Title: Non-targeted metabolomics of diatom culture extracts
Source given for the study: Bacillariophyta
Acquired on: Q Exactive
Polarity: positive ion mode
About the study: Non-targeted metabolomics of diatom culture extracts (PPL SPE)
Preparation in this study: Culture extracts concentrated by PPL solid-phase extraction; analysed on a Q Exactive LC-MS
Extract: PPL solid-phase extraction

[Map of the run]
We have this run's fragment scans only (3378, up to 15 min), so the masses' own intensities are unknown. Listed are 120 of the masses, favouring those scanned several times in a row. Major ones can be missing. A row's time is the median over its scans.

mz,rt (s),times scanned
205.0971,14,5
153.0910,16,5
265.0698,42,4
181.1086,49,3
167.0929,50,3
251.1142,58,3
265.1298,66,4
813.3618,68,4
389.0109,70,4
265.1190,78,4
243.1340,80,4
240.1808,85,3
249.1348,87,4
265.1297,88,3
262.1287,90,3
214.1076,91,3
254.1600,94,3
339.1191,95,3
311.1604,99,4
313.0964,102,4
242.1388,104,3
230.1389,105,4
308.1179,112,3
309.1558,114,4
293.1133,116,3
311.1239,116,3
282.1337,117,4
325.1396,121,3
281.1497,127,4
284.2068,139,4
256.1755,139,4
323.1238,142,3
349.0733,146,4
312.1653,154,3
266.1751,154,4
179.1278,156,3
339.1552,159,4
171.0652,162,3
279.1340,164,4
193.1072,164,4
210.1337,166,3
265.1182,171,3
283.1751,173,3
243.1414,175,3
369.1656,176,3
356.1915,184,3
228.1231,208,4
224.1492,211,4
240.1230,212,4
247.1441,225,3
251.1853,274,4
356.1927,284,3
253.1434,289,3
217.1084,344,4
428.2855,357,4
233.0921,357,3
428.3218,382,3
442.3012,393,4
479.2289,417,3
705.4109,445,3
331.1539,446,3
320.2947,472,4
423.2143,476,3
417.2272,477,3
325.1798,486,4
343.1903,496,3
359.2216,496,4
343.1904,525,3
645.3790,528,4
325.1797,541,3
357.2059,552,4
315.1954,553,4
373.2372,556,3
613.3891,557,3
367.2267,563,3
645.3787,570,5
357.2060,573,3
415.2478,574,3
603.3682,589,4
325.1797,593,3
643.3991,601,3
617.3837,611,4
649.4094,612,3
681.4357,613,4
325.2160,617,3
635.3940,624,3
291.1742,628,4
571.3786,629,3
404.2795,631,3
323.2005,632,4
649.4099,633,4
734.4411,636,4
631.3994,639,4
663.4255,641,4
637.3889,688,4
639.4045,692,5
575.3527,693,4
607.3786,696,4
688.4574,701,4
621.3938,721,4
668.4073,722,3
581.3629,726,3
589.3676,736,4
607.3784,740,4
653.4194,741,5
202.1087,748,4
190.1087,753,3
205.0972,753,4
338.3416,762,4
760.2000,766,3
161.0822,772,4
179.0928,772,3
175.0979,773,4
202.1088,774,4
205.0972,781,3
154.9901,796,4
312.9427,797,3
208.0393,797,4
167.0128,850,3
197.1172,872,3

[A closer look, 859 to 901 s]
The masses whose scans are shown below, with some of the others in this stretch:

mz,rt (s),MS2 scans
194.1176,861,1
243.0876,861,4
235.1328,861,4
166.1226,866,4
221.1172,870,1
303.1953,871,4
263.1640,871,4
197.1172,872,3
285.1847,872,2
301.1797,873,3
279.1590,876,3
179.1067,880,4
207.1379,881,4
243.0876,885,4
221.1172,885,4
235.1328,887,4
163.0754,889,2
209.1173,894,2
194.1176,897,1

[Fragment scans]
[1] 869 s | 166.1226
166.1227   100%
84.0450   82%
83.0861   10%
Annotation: Composition C10H16NO+; not identified further.
Peaks:
- 166.1227 C10H16NO+ precursor
- 84.0450 C4H6NO+ loss of C6H10
- 83.0861 C6H11+ loss of C4H5NO

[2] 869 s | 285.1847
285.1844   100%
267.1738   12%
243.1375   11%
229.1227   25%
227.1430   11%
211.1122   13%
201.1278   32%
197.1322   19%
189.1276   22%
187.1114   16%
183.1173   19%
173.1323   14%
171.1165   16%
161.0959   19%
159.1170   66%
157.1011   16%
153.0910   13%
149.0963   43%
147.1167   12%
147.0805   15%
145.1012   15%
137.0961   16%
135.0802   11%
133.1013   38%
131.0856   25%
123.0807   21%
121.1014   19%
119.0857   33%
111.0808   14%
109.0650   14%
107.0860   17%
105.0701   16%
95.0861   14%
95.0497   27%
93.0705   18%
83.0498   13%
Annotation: Composition C19H25O2+; not identified further.
Peaks:
- 285.1844 C19H25O2+ precursor
- 267.1738 C19H23O+ loss of H2O
- 243.1375 C16H19O2+ loss of C3H6
- 229.1227 C15H17O2+ loss of C4H8
- 227.1430 C16H19O+ loss of C3H6O
- 211.1122 C15H15O+ loss of C4H10O
- 201.1278 C14H17O+ loss of C5H8O
- 197.1322 C15H17+ loss of C4H8O2
- 189.1276 C13H17O+ loss of C6H8O
- 187.1114 C13H15O+ loss of C6H10O
- 183.1173 C14H15+
- 173.1323 C13H17+
- 171.1165 C13H15+
- 161.0959 C11H13O+
- 159.1170 C12H15+
- 157.1011 C12H13+
- 153.0910 C9H13O2+
- 147.1167 C11H15+
- 147.0805 C10H11O+
- 137.0961 C9H13O+
- 131.0856 C10H11+
- 119.0857 C9H11+
- 111.0808 C7H11O+
- 109.0650 C7H9O+
- 107.0860 C8H11+
- 105.0701 C8H9+
- 95.0861 C7H11+
- 95.0497 C6H7O+
- 93.0705 C7H9+
- 83.0498 C5H7O+

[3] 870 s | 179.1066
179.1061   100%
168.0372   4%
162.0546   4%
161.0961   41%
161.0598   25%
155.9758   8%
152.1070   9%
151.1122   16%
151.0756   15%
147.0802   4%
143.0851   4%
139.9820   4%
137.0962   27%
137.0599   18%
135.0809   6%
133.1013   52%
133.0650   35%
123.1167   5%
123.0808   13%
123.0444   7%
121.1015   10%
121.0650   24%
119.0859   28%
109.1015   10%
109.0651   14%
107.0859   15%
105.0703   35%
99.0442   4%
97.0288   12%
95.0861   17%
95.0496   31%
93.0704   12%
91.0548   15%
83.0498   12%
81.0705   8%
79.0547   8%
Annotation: Composition C11H15O2+; not identified further.
Peaks:
- 179.1061 C11H15O2+ precursor
- 161.0961 C11H13O+ loss of H2O
- 151.1122 C10H15O+ loss of CO
- 151.0756 C9H11O2+ loss of C2H4
- 147.0802 C10H11O+ loss of CH4O
- 143.0851 C11H11+ loss of 2 H2O
- 137.0962 C9H13O+ loss of C2H2O
- 137.0599 C8H9O2+ loss of C3H6
- 133.0650 C9H9O+ loss of C2H6O
- 123.1167 C9H15+ loss of C2O2
- 123.0444 C7H7O2+ loss of C4H8
- 121.0650 C8H9O+ loss of C3H6O
- 119.0859 C9H11+ loss of C2H4O2
- 109.1015 C8H13+ loss of C3H2O2
- 109.0651 C7H9O+ loss of C4H6O
- 107.0859 C8H11+ loss of C3H4O2
- 105.0703 C8H9+ loss of C3H6O2
- 99.0442 C5H7O2+ loss of C6H8
- 97.0288 C5H5O2+ loss of C6H10
- 95.0861 C7H11+ loss of C4H4O2
- 95.0496 C6H7O+ loss of C5H8O
- 93.0704 C7H9+ loss of C4H6O2
- 91.0548 C7H7+ loss of C4H8O2
- 83.0498 C5H7O+ loss of C6H8O
- 81.0705 C6H9+ loss of C5H6O2
- 79.0547 C6H7+

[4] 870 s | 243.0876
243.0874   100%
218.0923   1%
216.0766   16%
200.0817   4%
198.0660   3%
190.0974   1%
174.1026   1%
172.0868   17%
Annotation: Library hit: lumichrome; C12H10N4O2; [M+H]+; Cc1cc2nc3nc(O)nc(O)c3nc2cc1C.
Peaks:
- 243.0874 C12H11N4O2+ precursor
- 216.0766 C11H10N3O2+ loss of HCN
- 200.0817 C11H10N3O+ loss of HNCO
- 198.0660 C11H8N3O+ loss of CH3NO
- 172.0868 C10H10N3+ loss of C2HNO2

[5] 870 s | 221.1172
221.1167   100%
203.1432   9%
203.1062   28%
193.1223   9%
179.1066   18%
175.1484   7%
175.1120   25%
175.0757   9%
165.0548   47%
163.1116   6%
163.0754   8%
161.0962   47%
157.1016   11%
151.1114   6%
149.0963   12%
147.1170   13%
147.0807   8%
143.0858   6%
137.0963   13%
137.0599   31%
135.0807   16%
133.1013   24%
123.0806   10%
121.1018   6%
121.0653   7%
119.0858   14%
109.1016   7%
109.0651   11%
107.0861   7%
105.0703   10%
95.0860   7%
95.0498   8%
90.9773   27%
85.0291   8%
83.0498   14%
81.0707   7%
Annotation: Likely formula C13H16O3 ([M+H]+, ion C13H17O3+).
Peaks:
- 221.1167 C13H17O3+ precursor
- 203.1062 C13H15O2+ loss of H2O
- 193.1223 C12H17O2+ loss of CO
- 179.1066 C11H15O2+ loss of C2H2O
- 175.1120 C12H15O+ loss of CH2O2
- 175.0757 C11H11O2+ loss of C2H6O
- 165.0548 C9H9O3+ loss of C4H8
- 163.1116 C11H15O+ loss of C2H2O2
- 163.0754 C10H11O2+ loss of C3H6O
- 161.0962 C11H13O+ loss of C2H4O2
- 157.1016 C12H13+ loss of CH2O2 + H2O
- 151.1114 C10H15O+ loss of C3H2O2
- 147.1170 C11H15+ loss of C2H2O3
- 147.0807 C10H11O+ loss of C3H6O2
- 143.0858 C11H11+ loss of C2H6O3
- 137.0963 C9H13O+ loss of C4H4O2
- 137.0599 C8H9O2+ loss of C5H8O
- 121.0653 C8H9O+
- 119.0858 C9H11+
- 109.1016 C8H13+
- 109.0651 C7H9O+
- 107.0861 C8H11+
- 105.0703 C8H9+
- 95.0860 C7H11+
- 95.0498 C6H7O+
- 85.0291 C4H5O2+
- 83.0498 C5H7O+
- 81.0707 C6H9+

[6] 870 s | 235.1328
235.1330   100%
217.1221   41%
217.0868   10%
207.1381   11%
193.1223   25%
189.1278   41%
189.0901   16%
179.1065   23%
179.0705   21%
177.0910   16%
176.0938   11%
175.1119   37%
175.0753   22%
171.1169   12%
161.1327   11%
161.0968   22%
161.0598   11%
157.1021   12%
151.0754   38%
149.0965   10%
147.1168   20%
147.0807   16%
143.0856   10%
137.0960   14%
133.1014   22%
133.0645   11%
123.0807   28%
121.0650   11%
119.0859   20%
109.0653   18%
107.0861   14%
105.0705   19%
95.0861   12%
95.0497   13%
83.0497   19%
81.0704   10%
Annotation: Composition C14H19O3+; not identified further.
Peaks:
- 235.1330 C14H19O3+ precursor
- 217.1221 C14H17O2+ loss of H2O
- 207.1381 C13H19O2+ loss of CO
- 193.1223 C12H17O2+ loss of C2H2O
- 189.1278 C13H17O+ loss of CH2O2
- 179.1065 C11H15O2+ loss of C3H4O
- 179.0705 C10H11O3+ loss of C4H8
- 177.0910 C11H13O2+ loss of C3H6O
- 175.1119 C12H15O+ loss of C2H4O2
- 175.0753 C11H11O2+ loss of C3H8O
- 171.1169 C13H15+ loss of CH2O2 + H2O
- 161.1327 C12H17+ loss of C2H2O3
- 161.0968 C11H13O+ loss of C3H6O2
- 161.0598 C10H9O2+ loss of C4H10O
- 157.1021 C12H13+ loss of C2H6O3
- 151.0754 C9H11O2+ loss of C5H8O
- 147.1168 C11H15+ loss of C3H4O3
- 147.0807 C10H11O+ loss of C4H8O2
- 143.0856 C11H11+ loss of C3H8O3
- 137.0960 C9H13O+ loss of C5H6O2
- 133.0645 C9H9O+
- 121.0650 C8H9O+
- 119.0859 C9H11+
- 109.0653 C7H9O+
- 107.0861 C8H11+
- 105.0705 C8H9+
- 95.0861 C7H11+
- 95.0497 C6H7O+
- 83.0497 C5H7O+
- 81.0704 C6H9+

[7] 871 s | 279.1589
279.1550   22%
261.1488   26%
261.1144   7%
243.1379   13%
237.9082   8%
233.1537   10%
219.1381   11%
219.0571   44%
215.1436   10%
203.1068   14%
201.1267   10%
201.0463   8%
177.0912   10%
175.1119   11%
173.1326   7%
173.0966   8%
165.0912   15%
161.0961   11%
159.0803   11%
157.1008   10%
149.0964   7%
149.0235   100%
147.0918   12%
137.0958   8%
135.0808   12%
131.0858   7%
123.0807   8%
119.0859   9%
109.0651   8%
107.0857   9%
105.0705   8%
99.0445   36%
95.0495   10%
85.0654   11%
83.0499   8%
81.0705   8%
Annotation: Likely formula C16H22O4 ([M+H]+, ion C16H23O4+).
Chance of each structure for C16H22O4 [M+H]+:
- Dibutyl phthalate, CCCCOC(=O)c1ccccc1C(=O)OCCCC (16%)
- Truncateol F, C=C(C)C#CC1CC2OC(C(C)(C)O)CC23OC3C1O (7%)
- C=C1C(=O)CC2C1CC(=O)C(C)=CCCC(C)(O)C2O (6%)
- Diisobutyl phthalate, CC(C)COC(=O)c1ccccc1C(=O)OCC(C)C (5%)
- something else (66%)
Peaks:
- 261.1488 C16H21O3+ loss of H2O
- 243.1379 C16H19O2+ loss of 2 H2O
- 233.1537 C15H21O2+ loss of CH2O2
- 219.1381 C14H19O2+ loss of C2H4O2
- 215.1436 C15H19O+ loss of CH2O2 + H2O
- 203.1068 C13H15O2+ loss of C3H8O2
- 201.1267 C14H17O+ loss of C2H6O3
- 177.0912 C11H13O2+
- 175.1119 C12H15O+
- 173.1326 C13H17+
- 173.0966 C12H13O+
- 165.0912 C10H13O2+
- 161.0961 C11H13O+
- 159.0803 C11H11O+
- 157.1008 C12H13+
- 149.0235 C8H5O3+
- 137.0958 C9H13O+
- 131.0858 C10H11+
- 119.0859 C9H11+
- 109.0651 C7H9O+
- 107.0857 C8H11+
- 105.0705 C8H9+
- 99.0445 C5H7O2+
- 95.0495 C6H7O+
- 85.0654 C5H9O+
- 83.0499 C5H7O+
- 81.0705 C6H9+

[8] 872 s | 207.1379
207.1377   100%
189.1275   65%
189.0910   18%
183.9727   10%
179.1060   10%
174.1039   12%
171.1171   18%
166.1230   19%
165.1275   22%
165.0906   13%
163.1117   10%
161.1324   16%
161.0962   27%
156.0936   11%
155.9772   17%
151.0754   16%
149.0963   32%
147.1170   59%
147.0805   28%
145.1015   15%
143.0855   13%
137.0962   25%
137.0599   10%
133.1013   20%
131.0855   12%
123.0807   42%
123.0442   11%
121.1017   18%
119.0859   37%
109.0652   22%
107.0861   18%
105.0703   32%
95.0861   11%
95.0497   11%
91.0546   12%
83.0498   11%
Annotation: Composition C13H19O2+; not identified further.
Peaks:
- 207.1377 C13H19O2+ precursor
- 189.1275 C13H17O+ loss of H2O
- 179.1060 C11H15O2+ loss of C2H4
- 174.1039 C12H14O+•
- 171.1171 C13H15+ loss of 2 H2O
- 165.1275 C11H17O+ loss of C2H2O
- 165.0906 C10H13O2+ loss of C3H6
- 163.1117 C11H15O+ loss of C2H4O
- 161.1324 C12H17+ loss of CH2O2
- 161.0962 C11H13O+ loss of C2H6O
- 156.0936 C12H12+•
- 151.0754 C9H11O2+ loss of C4H8
- 147.1170 C11H15+ loss of C2H4O2
- 147.0805 C10H11O+ loss of C3H8O
- 143.0855 C11H11+
- 137.0962 C9H13O+ loss of C4H6O
- 137.0599 C8H9O2+ loss of C5H10
- 131.0855 C10H11+ loss of C3H8O2
- 123.0442 C7H7O2+ loss of C6H12
- 119.0859 C9H11+ loss of C4H8O2
- 109.0652 C7H9O+ loss of C6H10O
- 107.0861 C8H11+
- 105.0703 C8H9+
- 95.0861 C7H11+
- 95.0497 C6H7O+
- 91.0546 C7H7+
- 83.0498 C5H7O+

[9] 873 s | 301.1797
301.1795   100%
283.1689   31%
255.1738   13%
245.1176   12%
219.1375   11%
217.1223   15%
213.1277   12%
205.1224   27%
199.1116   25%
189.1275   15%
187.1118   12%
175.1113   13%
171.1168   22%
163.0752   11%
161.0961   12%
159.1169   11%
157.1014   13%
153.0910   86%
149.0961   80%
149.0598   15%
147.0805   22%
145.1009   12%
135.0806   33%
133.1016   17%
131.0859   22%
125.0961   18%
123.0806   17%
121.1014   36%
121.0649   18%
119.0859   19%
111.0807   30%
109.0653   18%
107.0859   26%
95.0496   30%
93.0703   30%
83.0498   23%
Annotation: Composition C19H25O3+; not identified further.
Peaks:
- 301.1795 C19H25O3+ precursor
- 283.1689 C19H23O2+ loss of H2O
- 255.1738 C18H23O+ loss of CH2O2
- 245.1176 C15H17O3+ loss of C4H8
- 219.1375 C14H19O2+ loss of C5H6O
- 217.1223 C14H17O2+ loss of C5H8O
- 213.1277 C15H17O+ loss of C4H8O2
- 205.1224 C13H17O2+ loss of C6H8O
- 199.1116 C14H15O+
- 189.1275 C13H17O+
- 187.1118 C13H15O+
- 175.1113 C12H15O+
- 171.1168 C13H15+
- 163.0752 C10H11O2+
- 161.0961 C11H13O+
- 159.1169 C12H15+
- 157.1014 C12H13+
- 153.0910 C9H13O2+
- 149.0598 C9H9O2+
- 147.0805 C10H11O+
- 131.0859 C10H11+
- 125.0961 C8H13O+
- 121.0649 C8H9O+
- 119.0859 C9H11+
- 111.0807 C7H11O+
- 109.0653 C7H9O+
- 107.0859 C8H11+
- 95.0496 C6H7O+
- 93.0703 C7H9+
- 83.0498 C5H7O+

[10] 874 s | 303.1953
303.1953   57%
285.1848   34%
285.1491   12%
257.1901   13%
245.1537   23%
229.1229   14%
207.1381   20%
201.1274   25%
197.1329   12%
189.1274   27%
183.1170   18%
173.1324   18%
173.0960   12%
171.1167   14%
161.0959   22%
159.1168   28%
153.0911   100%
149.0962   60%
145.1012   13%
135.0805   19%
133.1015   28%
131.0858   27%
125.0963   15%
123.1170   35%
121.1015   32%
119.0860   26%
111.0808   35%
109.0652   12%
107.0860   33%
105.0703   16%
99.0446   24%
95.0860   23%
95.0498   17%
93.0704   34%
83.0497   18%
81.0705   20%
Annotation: Composition C19H27O3+; not identified further.
Peaks:
- 303.1953 C19H27O3+ precursor
- 285.1848 C19H25O2+ loss of H2O
- 257.1901 C18H25O+ loss of CH2O2
- 245.1537 C16H21O2+ loss of C3H6O
- 229.1229 C15H17O2+ loss of C4H10O
- 207.1381 C13H19O2+ loss of C6H8O
- 201.1274 C14H17O+
- 197.1329 C15H17+
- 189.1274 C13H17O+
- 183.1170 C14H15+
- 173.1324 C13H17+
- 173.0960 C12H13O+
- 171.1167 C13H15+
- 161.0959 C11H13O+
- 159.1168 C12H15+
- 153.0911 C9H13O2+
- 131.0858 C10H11+
- 125.0963 C8H13O+
- 123.1170 C9H15+
- 119.0860 C9H11+
- 111.0808 C7H11O+
- 109.0652 C7H9O+
- 107.0860 C8H11+
- 105.0703 C8H9+
- 99.0446 C5H7O2+
- 95.0860 C7H11+
- 95.0498 C6H7O+
- 93.0704 C7H9+
- 83.0497 C5H7O+
- 81.0705 C6H9+

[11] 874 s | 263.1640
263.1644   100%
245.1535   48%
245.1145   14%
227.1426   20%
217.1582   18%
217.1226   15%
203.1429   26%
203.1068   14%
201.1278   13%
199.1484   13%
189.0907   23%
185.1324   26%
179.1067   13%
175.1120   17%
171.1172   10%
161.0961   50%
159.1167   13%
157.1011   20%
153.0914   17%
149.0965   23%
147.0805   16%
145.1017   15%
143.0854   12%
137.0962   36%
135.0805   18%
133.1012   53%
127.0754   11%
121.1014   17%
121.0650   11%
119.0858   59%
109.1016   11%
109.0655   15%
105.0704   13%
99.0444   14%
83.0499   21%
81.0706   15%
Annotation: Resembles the [M+H-H2O]+ spectrum of Walleminone (C=C1CC(O)C(O)C(C)C(=O)CC2C1CC2(C)C, m/z 235.1693); the precursor differs by +CO. Ion formula C16H23O3+. The scaffold is a hypothesis.
Peaks:
- 263.1644 C16H23O3+ precursor
- 245.1535 C16H21O2+ loss of H2O
- 227.1426 C16H19O+ loss of 2 H2O
- 217.1582 C15H21O+ loss of CH2O2
- 203.1429 C14H19O+ loss of C2H4O2
- 203.1068 C13H15O2+ loss of C3H8O
- 201.1278 C14H17O+ loss of C2H6O2
- 199.1484 C15H19+ loss of CH2O2 + H2O
- 189.0907 C12H13O2+ loss of C4H10O
- 179.1067 C11H15O2+ loss of C5H8O
- 175.1120 C12H15O+ loss of C4H8O2
- 171.1172 C13H15+ loss of C3H8O3
- 161.0961 C11H13O+
- 159.1167 C12H15+
- 157.1011 C12H13+
- 147.0805 C10H11O+
- 143.0854 C11H11+
- 137.0962 C9H13O+
- 127.0754 C7H11O2+
- 121.0650 C8H9O+
- 119.0858 C9H11+
- 109.1016 C8H13+
- 109.0655 C7H9O+
- 105.0704 C8H9+
- 83.0499 C5H7O+
- 81.0706 C6H9+

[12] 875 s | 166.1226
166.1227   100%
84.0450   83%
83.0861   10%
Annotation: Composition C10H16NO+; not identified further.
Peaks:
- 166.1227 C10H16NO+ precursor
- 84.0450 C4H6NO+ loss of C6H10
- 83.0861 C6H11+ loss of C4H5NO

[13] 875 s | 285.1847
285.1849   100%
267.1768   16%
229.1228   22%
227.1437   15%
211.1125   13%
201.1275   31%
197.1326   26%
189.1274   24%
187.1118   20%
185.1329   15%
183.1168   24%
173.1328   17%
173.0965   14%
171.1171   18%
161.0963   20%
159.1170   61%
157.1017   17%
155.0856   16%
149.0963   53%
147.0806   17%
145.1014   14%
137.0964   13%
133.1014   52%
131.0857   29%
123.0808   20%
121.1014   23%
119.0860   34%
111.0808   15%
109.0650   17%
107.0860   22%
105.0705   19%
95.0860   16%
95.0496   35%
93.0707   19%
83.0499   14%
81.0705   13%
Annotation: Composition C19H25O2+; not identified further.
Peaks:
- 285.1849 C19H25O2+ precursor
- 229.1228 C15H17O2+ loss of C4H8
- 227.1437 C16H19O+ loss of C3H6O
- 211.1125 C15H15O+ loss of C4H10O
- 201.1275 C14H17O+ loss of C5H8O
- 197.1326 C15H17+ loss of C4H8O2
- 189.1274 C13H17O+ loss of C6H8O
- 187.1118 C13H15O+ loss of C6H10O
- 185.1329 C14H17+
- 183.1168 C14H15+
- 173.1328 C13H17+
- 173.0965 C12H13O+
- 171.1171 C13H15+
- 161.0963 C11H13O+
- 159.1170 C12H15+
- 157.1017 C12H13+
- 155.0856 C12H11+
- 147.0806 C10H11O+
- 137.0964 C9H13O+
- 131.0857 C10H11+
- 119.0860 C9H11+
- 111.0808 C7H11O+
- 109.0650 C7H9O+
- 107.0860 C8H11+
- 105.0705 C8H9+
- 95.0860 C7H11+
- 95.0496 C6H7O+
- 93.0707 C7H9+
- 83.0499 C5H7O+
- 81.0705 C6H9+

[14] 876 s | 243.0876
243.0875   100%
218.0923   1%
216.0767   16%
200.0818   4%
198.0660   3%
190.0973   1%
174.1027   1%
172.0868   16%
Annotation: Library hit: lumichrome; C12H10N4O2; [M+H]+; Cc1cc2nc3nc(O)nc(O)c3nc2cc1C.
Peaks:
- 243.0875 C12H11N4O2+ precursor
- 216.0767 C11H10N3O2+ loss of HCN
- 200.0818 C11H10N3O+ loss of HNCO
- 198.0660 C11H8N3O+ loss of CH3NO
- 172.0868 C10H10N3+ loss of C2HNO2

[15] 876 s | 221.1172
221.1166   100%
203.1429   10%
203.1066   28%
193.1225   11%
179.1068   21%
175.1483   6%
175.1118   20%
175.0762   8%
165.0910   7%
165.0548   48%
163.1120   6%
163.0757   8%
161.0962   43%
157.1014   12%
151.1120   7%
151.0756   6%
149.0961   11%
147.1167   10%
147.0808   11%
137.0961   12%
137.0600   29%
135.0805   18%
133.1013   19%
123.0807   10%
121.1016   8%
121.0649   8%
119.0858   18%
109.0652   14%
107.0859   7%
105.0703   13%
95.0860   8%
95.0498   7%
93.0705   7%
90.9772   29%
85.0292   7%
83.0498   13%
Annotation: Composition C13H17O3+; not identified further.
Peaks:
- 221.1166 C13H17O3+ precursor
- 203.1066 C13H15O2+ loss of H2O
- 193.1225 C12H17O2+ loss of CO
- 179.1068 C11H15O2+ loss of C2H2O
- 175.1118 C12H15O+ loss of CH2O2
- 175.0762 C11H11O2+ loss of C2H6O
- 165.0910 C10H13O2+ loss of C3H4O
- 165.0548 C9H9O3+ loss of C4H8
- 163.1120 C11H15O+ loss of C2H2O2
- 163.0757 C10H11O2+ loss of C3H6O
- 161.0962 C11H13O+ loss of C2H4O2
- 157.1014 C12H13+ loss of CH2O2 + H2O
- 151.1120 C10H15O+ loss of C3H2O2
- 151.0756 C9H11O2+ loss of C4H6O
- 147.1167 C11H15+ loss of C2H2O3
- 147.0808 C10H11O+ loss of C3H6O2
- 137.0961 C9H13O+ loss of C4H4O2
- 137.0600 C8H9O2+ loss of C5H8O
- 121.0649 C8H9O+
- 119.0858 C9H11+
- 109.0652 C7H9O+
- 107.0859 C8H11+
- 105.0703 C8H9+
- 95.0860 C7H11+
- 95.0498 C6H7O+
- 93.0705 C7H9+
- 85.0292 C4H5O2+
- 83.0498 C5H7O+

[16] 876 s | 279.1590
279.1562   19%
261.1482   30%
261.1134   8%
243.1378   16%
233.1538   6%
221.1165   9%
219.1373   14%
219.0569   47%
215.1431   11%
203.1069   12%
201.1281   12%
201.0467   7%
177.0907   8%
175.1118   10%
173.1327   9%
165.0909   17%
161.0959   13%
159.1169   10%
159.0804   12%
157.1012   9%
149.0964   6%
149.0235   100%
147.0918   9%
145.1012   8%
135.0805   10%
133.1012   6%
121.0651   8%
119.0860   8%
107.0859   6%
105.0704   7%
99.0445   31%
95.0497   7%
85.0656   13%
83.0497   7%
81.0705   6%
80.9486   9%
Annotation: Likely formula C16H22O4 ([M+H]+, ion C16H23O4+).
Chance of each structure for C16H22O4 [M+H]+:
- C=C1C(=O)CC2C1CC(=O)C(C)=CCCC(C)(O)C2O (6%)
- Dibutyl phthalate, CCCCOC(=O)c1ccccc1C(=O)OCCCC (4%)
- something else (90%)
Peaks:
- 279.1562 C16H23O4+ precursor
- 261.1482 C16H21O3+ loss of H2O
- 243.1378 C16H19O2+ loss of 2 H2O
- 233.1538 C15H21O2+ loss of CH2O2
- 221.1165 C13H17O3+ loss of C3H6O
- 219.1373 C14H19O2+ loss of C2H4O2
- 215.1431 C15H19O+ loss of CH2O2 + H2O
- 203.1069 C13H15O2+ loss of C3H8O2
- 201.1281 C14H17O+ loss of C2H6O3
- 177.0907 C11H13O2+
- 175.1118 C12H15O+
- 173.1327 C13H17+
- 165.0909 C10H13O2+
- 161.0959 C11H13O+
- 159.1169 C12H15+
- 159.0804 C11H11O+
- 157.1012 C12H13+
- 149.0235 C8H5O3+
- 121.0651 C8H9O+
- 119.0860 C9H11+
- 107.0859 C8H11+
- 105.0704 C8H9+
- 99.0445 C5H7O2+
- 95.0497 C6H7O+
- 85.0656 C5H9O+
- 83.0497 C5H7O+
- 81.0705 C6H9+

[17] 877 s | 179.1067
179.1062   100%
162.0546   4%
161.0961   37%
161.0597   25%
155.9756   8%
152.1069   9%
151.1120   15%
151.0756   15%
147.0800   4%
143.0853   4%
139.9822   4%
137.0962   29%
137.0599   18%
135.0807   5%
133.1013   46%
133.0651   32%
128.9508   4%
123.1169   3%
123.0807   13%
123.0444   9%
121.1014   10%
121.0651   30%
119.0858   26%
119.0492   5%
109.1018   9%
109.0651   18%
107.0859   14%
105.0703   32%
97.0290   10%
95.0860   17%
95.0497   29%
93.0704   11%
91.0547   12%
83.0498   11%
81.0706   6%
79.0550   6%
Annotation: Composition C11H15O2+; not identified further.
Peaks:
- 179.1062 C11H15O2+ precursor
- 161.0961 C11H13O+ loss of H2O
- 151.1120 C10H15O+ loss of CO
- 151.0756 C9H11O2+ loss of C2H4
- 147.0800 C10H11O+ loss of CH4O
- 143.0853 C11H11+ loss of 2 H2O
- 137.0962 C9H13O+ loss of C2H2O
- 137.0599 C8H9O2+ loss of C3H6
- 133.0651 C9H9O+ loss of C2H6O
- 123.1169 C9H15+ loss of C2O2
- 123.0444 C7H7O2+ loss of C4H8
- 121.0651 C8H9O+ loss of C3H6O
- 119.0858 C9H11+ loss of C2H4O2
- 119.0492 C8H7O+ loss of C3H8O
- 109.1018 C8H13+ loss of C3H2O2
- 109.0651 C7H9O+ loss of C4H6O
- 107.0859 C8H11+ loss of C3H4O2
- 105.0703 C8H9+ loss of C3H6O2
- 97.0290 C5H5O2+ loss of C6H10
- 95.0860 C7H11+ loss of C4H4O2
- 95.0497 C6H7O+ loss of C5H8O
- 93.0704 C7H9+ loss of C4H6O2
- 91.0547 C7H7+ loss of C4H8O2
- 83.0498 C5H7O+ loss of C6H8O
- 81.0706 C6H9+ loss of C5H6O2
- 79.0550 C6H7+

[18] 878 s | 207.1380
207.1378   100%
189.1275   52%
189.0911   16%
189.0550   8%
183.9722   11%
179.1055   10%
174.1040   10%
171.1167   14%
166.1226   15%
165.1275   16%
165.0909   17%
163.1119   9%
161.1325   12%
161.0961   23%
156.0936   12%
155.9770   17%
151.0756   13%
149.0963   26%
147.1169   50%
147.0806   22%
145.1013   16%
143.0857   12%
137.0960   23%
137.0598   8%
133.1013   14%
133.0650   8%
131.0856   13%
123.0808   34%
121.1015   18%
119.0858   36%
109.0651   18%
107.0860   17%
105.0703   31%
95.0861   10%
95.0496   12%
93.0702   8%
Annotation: Composition C13H19O2+; not identified further.
Peaks:
- 207.1378 C13H19O2+ precursor
- 189.1275 C13H17O+ loss of H2O
- 174.1040 C12H14O+•
- 171.1167 C13H15+ loss of 2 H2O
- 165.1275 C11H17O+ loss of C2H2O
- 165.0909 C10H13O2+ loss of C3H6
- 163.1119 C11H15O+ loss of C2H4O
- 161.1325 C12H17+ loss of CH2O2
- 161.0961 C11H13O+ loss of C2H6O
- 156.0936 C12H12+•
- 151.0756 C9H11O2+ loss of C4H8
- 147.1169 C11H15+ loss of C2H4O2
- 147.0806 C10H11O+ loss of C3H8O
- 143.0857 C11H11+
- 137.0960 C9H13O+ loss of C4H6O
- 137.0598 C8H9O2+ loss of C5H10
- 133.0650 C9H9O+ loss of C4H10O
- 131.0856 C10H11+ loss of C3H8O2
- 119.0858 C9H11+ loss of C4H8O2
- 109.0651 C7H9O+ loss of C6H10O
- 107.0860 C8H11+
- 105.0703 C8H9+
- 95.0861 C7H11+
- 95.0496 C6H7O+
- 93.0702 C7H9+

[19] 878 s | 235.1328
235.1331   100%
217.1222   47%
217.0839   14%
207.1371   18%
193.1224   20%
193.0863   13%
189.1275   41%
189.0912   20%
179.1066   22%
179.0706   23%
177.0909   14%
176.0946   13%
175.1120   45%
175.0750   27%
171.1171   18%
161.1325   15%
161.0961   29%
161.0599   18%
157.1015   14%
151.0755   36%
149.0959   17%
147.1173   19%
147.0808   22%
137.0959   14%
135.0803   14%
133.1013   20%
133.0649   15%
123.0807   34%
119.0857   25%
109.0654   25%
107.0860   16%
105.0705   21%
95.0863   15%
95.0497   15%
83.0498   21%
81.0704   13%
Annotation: Level 3: related to the [M+H-2H2O]+ ion of artemisinin, CC1CCC2C(C)C(=O)OC3OC4(C)CCC1C32OO4, with -C (-12.0000 Da). That gives C14H19O3+. The scaffold is a hypothesis.
Peaks:
- 235.1331 C14H19O3+ precursor
- 217.1222 C14H17O2+ loss of H2O
- 193.1224 C12H17O2+ loss of C2H2O
- 189.1275 C13H17O+ loss of CH2O2
- 189.0912 C12H13O2+ loss of C2H6O
- 179.1066 C11H15O2+ loss of C3H4O
- 177.0909 C11H13O2+ loss of C3H6O
- 175.1120 C12H15O+ loss of C2H4O2
- 171.1171 C13H15+ loss of CH2O2 + H2O
- 161.1325 C12H17+ loss of C2H2O3
- 161.0961 C11H13O+ loss of C3H6O2
- 151.0755 C9H11O2+ loss of C5H8O
- 147.1173 C11H15+ loss of C3H4O3
- 147.0808 C10H11O+ loss of C4H8O2
- 137.0959 C9H13O+ loss of C5H6O2
- 133.0649 C9H9O+
- 119.0857 C9H11+
- 109.0654 C7H9O+
- 107.0860 C8H11+
- 105.0705 C8H9+
- 95.0863 C7H11+
- 95.0497 C6H7O+
- 83.0498 C5H7O+
- 81.0704 C6H9+

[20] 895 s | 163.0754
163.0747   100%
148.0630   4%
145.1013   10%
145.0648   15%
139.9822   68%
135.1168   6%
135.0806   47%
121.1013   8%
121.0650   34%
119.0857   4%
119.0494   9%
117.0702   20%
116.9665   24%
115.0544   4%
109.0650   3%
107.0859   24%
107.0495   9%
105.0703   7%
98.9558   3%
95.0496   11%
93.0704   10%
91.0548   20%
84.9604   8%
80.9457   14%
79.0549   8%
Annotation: Composition C10H11O2+; not identified further.
Peaks:
- 163.0747 C10H11O2+ precursor
- 145.0648 C10H9O+ loss of H2O
- 121.0650 C8H9O+ loss of C2H2O
- 119.0857 C9H11+ loss of CO2
- 119.0494 C8H7O+ loss of C2H4O
- 117.0702 C9H9+ loss of CH2O2
- 115.0544 C9H7+ loss of CH4O2
- 109.0650 C7H9O+ loss of C3H2O
- 107.0859 C8H11+ loss of C2O2
- 107.0495 C7H7O+ loss of C3H4O
- 105.0703 C8H9+ loss of C2H2O2
- 95.0496 C6H7O+ loss of C4H4O
- 93.0704 C7H9+ loss of C3H2O2
- 91.0548 C7H7+ loss of C3H4O2
- 79.0549 C6H7+ loss of C4H4O2

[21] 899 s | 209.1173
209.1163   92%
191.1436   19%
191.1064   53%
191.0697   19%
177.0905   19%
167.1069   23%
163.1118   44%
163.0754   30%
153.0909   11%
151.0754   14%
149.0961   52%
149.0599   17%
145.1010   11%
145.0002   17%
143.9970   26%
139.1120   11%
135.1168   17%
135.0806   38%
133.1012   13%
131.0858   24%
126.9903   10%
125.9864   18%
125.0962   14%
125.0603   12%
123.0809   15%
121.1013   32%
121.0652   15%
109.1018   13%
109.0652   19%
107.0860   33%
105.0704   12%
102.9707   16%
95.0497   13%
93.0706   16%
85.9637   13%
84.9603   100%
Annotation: Composition C12H17O3+; not identified further.
Peaks:
- 209.1163 C12H17O3+ precursor
- 191.1064 C12H15O2+ loss of H2O
- 177.0905 C11H13O2+ loss of CH4O
- 167.1069 C10H15O2+ loss of C2H2O
- 163.1118 C11H15O+ loss of CH2O2
- 163.0754 C10H11O2+ loss of C2H6O
- 153.0909 C9H13O2+ loss of C3H4O
- 151.0754 C9H11O2+ loss of C3H6O
- 149.0599 C9H9O2+ loss of C3H8O
- 139.1120 C9H15O+ loss of C3H2O2
- 135.1168 C10H15+ loss of C2H2O3
- 131.0858 C10H11+ loss of C2H6O3
- 125.0962 C8H13O+ loss of C4H4O2
- 125.0603 C7H9O2+ loss of C5H8O
- 121.0652 C8H9O+ loss of C4H8O2
- 109.1018 C8H13+
- 109.0652 C7H9O+
- 107.0860 C8H11+
- 105.0704 C8H9+
- 95.0497 C6H7O+
- 93.0706 C7H9+

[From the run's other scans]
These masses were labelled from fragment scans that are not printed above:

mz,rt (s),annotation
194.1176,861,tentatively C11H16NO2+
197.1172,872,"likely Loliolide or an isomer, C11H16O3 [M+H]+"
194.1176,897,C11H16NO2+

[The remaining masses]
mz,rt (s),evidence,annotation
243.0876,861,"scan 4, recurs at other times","putatively lumichrome, C12H10N4O2 [M+H]+ (perhaps background, or a peak's tail)"
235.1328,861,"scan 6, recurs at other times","C14H19O3+ (perhaps background, or a peak's tail)"
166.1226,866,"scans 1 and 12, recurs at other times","C10H16NO+ (perhaps background, or a peak's tail)"
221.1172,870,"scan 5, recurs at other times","probably C13H16O3 [M+H]+ (perhaps background, or a peak's tail)"
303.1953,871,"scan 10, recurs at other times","C19H27O3+ (perhaps background, or a peak's tail)"
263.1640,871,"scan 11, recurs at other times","C16H23O3+ (perhaps background, or a peak's tail)"
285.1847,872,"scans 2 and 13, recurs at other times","C19H25O2+ (perhaps background, or a peak's tail)"
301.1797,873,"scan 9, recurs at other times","C19H25O3+ (perhaps background, or a peak's tail)"
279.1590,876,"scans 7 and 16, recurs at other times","probably C16H22O4 [M+H]+ (perhaps background, or a peak's tail)"
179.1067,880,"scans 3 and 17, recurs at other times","C11H15O2+ (perhaps background, or a peak's tail)"
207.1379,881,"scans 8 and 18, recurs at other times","C13H19O2+ (perhaps background, or a peak's tail)"
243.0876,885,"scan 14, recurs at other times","putatively lumichrome, C12H10N4O2 [M+H]+ (perhaps background, or a peak's tail)"
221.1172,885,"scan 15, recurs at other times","C13H17O3+ (perhaps background, or a peak's tail)"
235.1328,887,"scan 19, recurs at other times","C14H19O3+ (perhaps background, or a peak's tail)"
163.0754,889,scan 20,C10H11O2+
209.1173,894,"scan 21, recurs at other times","C12H17O3+ (perhaps background, or a peak's tail)"